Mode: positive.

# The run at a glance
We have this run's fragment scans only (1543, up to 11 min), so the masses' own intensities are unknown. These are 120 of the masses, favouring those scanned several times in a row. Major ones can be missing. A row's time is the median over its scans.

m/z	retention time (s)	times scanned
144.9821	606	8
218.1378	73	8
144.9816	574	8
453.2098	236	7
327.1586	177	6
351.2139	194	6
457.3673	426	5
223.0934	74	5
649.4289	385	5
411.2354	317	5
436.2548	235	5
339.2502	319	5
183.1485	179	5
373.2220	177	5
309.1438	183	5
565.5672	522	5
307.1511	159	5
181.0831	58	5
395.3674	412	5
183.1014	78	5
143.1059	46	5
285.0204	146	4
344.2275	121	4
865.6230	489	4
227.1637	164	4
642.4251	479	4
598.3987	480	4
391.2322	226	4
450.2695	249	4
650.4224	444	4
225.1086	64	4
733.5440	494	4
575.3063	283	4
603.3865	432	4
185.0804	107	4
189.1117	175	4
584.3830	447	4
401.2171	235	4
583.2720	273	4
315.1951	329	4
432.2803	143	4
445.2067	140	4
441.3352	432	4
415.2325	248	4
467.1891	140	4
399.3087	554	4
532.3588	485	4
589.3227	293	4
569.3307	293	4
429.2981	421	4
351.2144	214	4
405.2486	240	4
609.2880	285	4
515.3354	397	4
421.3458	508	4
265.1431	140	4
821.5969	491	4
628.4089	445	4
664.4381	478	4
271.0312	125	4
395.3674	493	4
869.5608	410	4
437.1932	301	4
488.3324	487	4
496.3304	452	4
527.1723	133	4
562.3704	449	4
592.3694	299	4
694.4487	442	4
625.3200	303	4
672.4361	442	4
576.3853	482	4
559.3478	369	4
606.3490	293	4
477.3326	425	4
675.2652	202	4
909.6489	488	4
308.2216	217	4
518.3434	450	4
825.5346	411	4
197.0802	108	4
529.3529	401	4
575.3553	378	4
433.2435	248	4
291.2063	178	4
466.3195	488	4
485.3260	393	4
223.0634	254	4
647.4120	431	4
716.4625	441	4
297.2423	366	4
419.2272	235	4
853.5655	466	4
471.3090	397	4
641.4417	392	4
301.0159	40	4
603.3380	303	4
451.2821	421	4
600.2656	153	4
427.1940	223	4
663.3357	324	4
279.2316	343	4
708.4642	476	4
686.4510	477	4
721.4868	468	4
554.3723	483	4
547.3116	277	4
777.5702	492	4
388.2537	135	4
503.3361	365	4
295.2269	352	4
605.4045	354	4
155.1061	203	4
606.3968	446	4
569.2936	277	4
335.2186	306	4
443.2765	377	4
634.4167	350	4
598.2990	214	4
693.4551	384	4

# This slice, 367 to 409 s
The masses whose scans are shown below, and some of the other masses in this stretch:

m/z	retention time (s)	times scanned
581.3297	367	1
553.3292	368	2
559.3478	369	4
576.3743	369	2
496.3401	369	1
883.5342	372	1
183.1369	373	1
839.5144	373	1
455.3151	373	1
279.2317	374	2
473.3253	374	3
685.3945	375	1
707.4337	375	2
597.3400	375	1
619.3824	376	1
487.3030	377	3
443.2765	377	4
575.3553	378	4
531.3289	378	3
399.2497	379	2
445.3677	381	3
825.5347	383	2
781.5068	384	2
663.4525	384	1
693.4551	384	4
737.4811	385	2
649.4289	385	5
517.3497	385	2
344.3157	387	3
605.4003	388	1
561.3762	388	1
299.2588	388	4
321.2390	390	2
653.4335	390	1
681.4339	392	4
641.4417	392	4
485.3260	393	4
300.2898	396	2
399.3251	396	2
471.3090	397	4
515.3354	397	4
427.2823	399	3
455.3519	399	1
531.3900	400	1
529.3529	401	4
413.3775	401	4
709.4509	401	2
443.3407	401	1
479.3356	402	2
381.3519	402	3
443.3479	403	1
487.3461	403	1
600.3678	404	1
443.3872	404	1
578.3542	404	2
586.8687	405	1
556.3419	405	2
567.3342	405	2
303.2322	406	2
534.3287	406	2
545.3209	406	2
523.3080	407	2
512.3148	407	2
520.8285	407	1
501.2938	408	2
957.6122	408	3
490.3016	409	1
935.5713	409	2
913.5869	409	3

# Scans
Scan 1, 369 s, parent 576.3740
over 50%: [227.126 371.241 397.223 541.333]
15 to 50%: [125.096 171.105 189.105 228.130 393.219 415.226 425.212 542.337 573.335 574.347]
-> Tentative composition C29H54NO10+. This ion alone may not settle the call.

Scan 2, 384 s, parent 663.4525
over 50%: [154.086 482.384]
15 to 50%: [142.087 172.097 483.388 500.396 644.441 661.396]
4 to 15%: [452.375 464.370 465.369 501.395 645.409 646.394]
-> By mass alone: 172.097 C8H14NO3+.

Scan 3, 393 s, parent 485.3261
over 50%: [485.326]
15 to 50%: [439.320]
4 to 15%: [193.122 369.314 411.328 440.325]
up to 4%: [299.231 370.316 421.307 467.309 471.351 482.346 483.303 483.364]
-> C30H45O5+; most likely C30H44O5 as [M+H]+. No structure assigned. (p = 0.78).
Annotated peaks:
- 193.122 = C12H17O2+
- 369.314 = C26H41O+
- 439.320 = C29H43O3+
- 485.326 = precursor

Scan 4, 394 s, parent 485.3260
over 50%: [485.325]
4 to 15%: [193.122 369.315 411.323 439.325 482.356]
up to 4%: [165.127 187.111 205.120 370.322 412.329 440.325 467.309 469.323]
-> C30H45O5+; most likely C30H44O5 as [M+H]+. No structure assigned.

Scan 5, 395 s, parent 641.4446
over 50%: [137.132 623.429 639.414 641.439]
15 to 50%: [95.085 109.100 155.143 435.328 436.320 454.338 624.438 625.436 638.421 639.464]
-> Tentative composition C39H61O7+. This scan alone may not settle the call.

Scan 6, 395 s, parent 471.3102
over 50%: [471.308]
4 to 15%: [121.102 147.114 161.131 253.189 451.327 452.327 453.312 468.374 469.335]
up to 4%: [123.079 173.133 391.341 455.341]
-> Tentative composition C29H43O5+.

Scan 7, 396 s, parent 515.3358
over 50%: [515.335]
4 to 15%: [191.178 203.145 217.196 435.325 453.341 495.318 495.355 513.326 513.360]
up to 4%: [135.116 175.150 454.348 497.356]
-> Tentative composition C31H47O6+.

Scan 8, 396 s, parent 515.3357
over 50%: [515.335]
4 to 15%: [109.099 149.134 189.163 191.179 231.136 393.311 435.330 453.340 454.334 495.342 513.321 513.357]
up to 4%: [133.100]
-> Tentative composition C31H47O6+.

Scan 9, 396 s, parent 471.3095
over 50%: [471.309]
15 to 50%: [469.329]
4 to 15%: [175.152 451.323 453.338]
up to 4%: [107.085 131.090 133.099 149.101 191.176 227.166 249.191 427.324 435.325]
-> By mass alone: 107.085 C8H11+.

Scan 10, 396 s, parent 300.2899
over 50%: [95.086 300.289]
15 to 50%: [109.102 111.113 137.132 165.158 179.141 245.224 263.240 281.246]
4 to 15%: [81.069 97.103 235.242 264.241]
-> The ion is C18H38NO2+. Some main peaks are unassigned, so the spectrum may be mixed.

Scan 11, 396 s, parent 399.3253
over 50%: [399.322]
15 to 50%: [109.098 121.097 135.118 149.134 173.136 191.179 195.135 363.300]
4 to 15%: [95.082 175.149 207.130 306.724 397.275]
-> By mass alone: 121.097 C4H13N2O2+.

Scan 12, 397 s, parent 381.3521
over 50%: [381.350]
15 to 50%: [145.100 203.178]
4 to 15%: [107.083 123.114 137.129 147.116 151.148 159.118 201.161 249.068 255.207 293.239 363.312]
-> Tentative composition C28H45+. This scan alone may not settle the call.

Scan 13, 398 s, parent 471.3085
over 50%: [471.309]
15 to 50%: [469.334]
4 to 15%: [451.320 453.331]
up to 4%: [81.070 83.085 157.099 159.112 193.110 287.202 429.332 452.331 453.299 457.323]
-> Neutral losses: H2O to 453.299. By mass alone: 83.085 C6H11+, 81.070 C6H9+.

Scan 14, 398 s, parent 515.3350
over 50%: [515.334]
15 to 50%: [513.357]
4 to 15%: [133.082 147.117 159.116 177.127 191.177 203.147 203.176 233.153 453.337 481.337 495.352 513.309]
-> Tentative composition C31H47O6+. This scan alone may not settle the call.

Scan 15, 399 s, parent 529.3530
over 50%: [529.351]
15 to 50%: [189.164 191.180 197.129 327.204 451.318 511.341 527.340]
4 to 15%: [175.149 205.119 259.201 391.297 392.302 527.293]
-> The ion is C32H49O6+. This scan alone may not settle the call.

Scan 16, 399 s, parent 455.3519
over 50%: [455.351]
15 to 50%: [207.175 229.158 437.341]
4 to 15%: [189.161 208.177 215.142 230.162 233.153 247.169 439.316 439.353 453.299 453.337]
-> The ion is C30H47O3+. This scan alone may not settle the call.

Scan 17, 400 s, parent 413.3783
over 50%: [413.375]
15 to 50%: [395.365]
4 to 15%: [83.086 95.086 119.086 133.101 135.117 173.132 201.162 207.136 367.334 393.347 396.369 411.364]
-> The ion is C29H49O+. (p = 0.99).
Annotated peaks:
- 83.086 = C6H11+
- 95.086 = C7H11+
- 119.086 = C9H11+
- 133.101 = C10H13+
- 135.117 = C10H15+
- 173.132 = C13H17+
- 367.334 = C27H43+
- 395.365 = C29H47+
- 413.375 = precursor

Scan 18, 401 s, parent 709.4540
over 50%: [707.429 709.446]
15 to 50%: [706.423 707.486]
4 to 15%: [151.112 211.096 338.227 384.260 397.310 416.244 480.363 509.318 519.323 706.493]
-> By mass alone: 151.112 C10H15O+.

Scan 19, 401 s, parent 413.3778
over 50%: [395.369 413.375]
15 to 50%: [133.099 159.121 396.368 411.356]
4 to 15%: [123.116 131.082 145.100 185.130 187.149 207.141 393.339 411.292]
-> The ion is C29H49O+.

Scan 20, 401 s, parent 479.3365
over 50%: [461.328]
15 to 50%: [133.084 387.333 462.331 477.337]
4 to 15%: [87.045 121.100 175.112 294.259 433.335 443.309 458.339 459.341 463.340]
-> Tentative composition C28H47O6+.

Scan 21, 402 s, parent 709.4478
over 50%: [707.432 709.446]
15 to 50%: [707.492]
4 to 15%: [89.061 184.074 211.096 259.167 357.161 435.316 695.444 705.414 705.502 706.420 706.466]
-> No annotation.

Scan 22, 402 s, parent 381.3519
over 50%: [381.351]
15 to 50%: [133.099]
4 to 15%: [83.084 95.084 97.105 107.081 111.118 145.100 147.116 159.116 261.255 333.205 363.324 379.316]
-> The ion is C28H45+. This scan alone may not settle the call.

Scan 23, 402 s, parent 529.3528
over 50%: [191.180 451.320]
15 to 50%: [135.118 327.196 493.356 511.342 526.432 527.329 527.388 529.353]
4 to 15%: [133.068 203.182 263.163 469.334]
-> The ion is C32H49O6+.

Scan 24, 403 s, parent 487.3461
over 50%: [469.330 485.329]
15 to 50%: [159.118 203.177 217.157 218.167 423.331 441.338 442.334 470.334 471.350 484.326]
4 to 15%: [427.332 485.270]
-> No confident match or formula.

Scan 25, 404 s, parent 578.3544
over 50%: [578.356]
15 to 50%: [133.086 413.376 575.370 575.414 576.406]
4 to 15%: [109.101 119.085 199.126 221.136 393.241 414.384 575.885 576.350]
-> By mass alone: 133.086 C6H13O3+, 119.085 C9H11+, 109.101 C8H13+.

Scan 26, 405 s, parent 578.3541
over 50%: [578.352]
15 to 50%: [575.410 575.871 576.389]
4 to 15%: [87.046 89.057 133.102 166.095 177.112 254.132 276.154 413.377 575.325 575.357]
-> No confident match or formula.

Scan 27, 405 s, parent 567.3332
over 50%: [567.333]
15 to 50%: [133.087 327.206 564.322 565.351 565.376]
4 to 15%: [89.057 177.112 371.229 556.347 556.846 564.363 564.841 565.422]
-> Unknown.

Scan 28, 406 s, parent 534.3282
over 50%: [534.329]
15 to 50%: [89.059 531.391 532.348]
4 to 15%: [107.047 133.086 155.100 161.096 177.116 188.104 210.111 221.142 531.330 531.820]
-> By mass alone: 133.086 C6H13O3+, 89.059 C4H9O2+.

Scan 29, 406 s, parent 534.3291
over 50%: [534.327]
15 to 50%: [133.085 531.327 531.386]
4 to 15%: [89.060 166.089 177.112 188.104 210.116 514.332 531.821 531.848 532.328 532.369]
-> By mass alone: 89.060 C4H9O2+.

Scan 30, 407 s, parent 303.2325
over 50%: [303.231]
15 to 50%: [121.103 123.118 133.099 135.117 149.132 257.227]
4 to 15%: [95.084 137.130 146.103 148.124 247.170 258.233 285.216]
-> The ion is C20H31O2+.

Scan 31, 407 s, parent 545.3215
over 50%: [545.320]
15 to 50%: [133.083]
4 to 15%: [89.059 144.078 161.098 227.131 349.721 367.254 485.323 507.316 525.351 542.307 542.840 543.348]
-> By mass alone: 89.059 C4H9O2+.

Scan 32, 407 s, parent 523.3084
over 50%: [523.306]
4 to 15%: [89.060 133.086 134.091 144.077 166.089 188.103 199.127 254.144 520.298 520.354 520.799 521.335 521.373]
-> By mass alone: 89.060 C4H9O2+.

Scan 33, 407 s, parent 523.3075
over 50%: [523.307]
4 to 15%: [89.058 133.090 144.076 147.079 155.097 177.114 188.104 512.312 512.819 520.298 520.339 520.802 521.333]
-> By mass alone: 144.076 C5H10N3O2+.

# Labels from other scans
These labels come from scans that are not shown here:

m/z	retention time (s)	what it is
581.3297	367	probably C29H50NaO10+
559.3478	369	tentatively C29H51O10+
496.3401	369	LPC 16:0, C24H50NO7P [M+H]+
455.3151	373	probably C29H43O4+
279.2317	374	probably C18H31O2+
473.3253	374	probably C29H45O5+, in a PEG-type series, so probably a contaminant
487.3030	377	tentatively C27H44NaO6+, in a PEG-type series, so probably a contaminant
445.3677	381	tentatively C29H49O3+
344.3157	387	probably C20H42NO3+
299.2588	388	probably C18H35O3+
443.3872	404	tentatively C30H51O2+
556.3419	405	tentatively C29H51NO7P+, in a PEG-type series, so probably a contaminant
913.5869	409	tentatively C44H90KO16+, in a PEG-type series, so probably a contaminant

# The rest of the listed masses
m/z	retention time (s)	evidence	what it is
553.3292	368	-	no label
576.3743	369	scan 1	tentatively C29H54NO10+
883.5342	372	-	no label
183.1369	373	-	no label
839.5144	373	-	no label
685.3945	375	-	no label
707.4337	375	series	likely an ethoxylated polymer, in a series with steps of C2H4O
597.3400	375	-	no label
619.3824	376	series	likely an ethoxylated polymer, in a series with steps of C2H4O
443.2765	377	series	likely an ethoxylated polymer, in a series with steps of C2H4O
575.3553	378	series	likely an ethoxylated polymer, in a series with steps of C2H4O
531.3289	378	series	likely an ethoxylated polymer, in a series with steps of C2H4O
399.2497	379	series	likely an ethoxylated polymer, in a series with steps of C2H4O
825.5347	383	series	likely an ethoxylated polymer, in a series with steps of C2H4O
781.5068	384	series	likely an ethoxylated polymer, in a series with steps of C2H4O
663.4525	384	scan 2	no label
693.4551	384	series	likely an ethoxylated polymer, in a series with steps of C2H4O
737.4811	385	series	likely an ethoxylated polymer, in a series with steps of C2H4O
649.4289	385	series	likely an ethoxylated polymer, in a series with steps of C2H4O
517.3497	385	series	likely an ethoxylated polymer, in a series with steps of C2H4O
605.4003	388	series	likely an ethoxylated polymer, in a series with steps of C2H4O
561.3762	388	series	likely an ethoxylated polymer, in a series with steps of C2H4O
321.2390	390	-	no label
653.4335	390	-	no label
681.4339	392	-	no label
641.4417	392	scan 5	tentatively C39H61O7+
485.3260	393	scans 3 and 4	probably C30H44O5 [M+H]+
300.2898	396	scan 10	probably C18H38NO2+ (the spectrum may be mixed)
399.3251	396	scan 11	no label
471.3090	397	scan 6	tentatively C29H43O5+
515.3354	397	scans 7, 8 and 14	tentatively C31H47O6+
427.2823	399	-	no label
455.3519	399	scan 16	probably C30H47O3+
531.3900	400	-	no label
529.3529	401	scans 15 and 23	probably C32H49O6+
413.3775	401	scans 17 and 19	C29H49O+
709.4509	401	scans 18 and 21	no label
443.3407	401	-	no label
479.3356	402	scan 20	tentatively C28H47O6+
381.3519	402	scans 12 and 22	tentatively C28H45+
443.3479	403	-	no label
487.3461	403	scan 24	no label
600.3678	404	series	likely an ethoxylated polymer, in a series with steps of C2H4O
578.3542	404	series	likely an ethoxylated polymer, in a series with steps of C2H4O
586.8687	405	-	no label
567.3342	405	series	likely an ethoxylated polymer, in a series with steps of C2H4O
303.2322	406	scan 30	probably C20H31O2+
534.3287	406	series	likely an ethoxylated polymer, in a series with steps of C2H4O
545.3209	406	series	likely an ethoxylated polymer, in a series with steps of C2H4O
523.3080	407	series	likely an ethoxylated polymer, in a series with steps of C2H4O
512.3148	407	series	likely an ethoxylated polymer, in a series with steps of C2H4O
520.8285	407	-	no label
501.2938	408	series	likely an ethoxylated polymer, in a series with steps of C2H4O
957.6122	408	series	likely an ethoxylated polymer, in a series with steps of C2H4O
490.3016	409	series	likely an ethoxylated polymer, in a series with steps of C2H4O
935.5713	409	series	likely an ethoxylated polymer, in a series with steps of C2H4O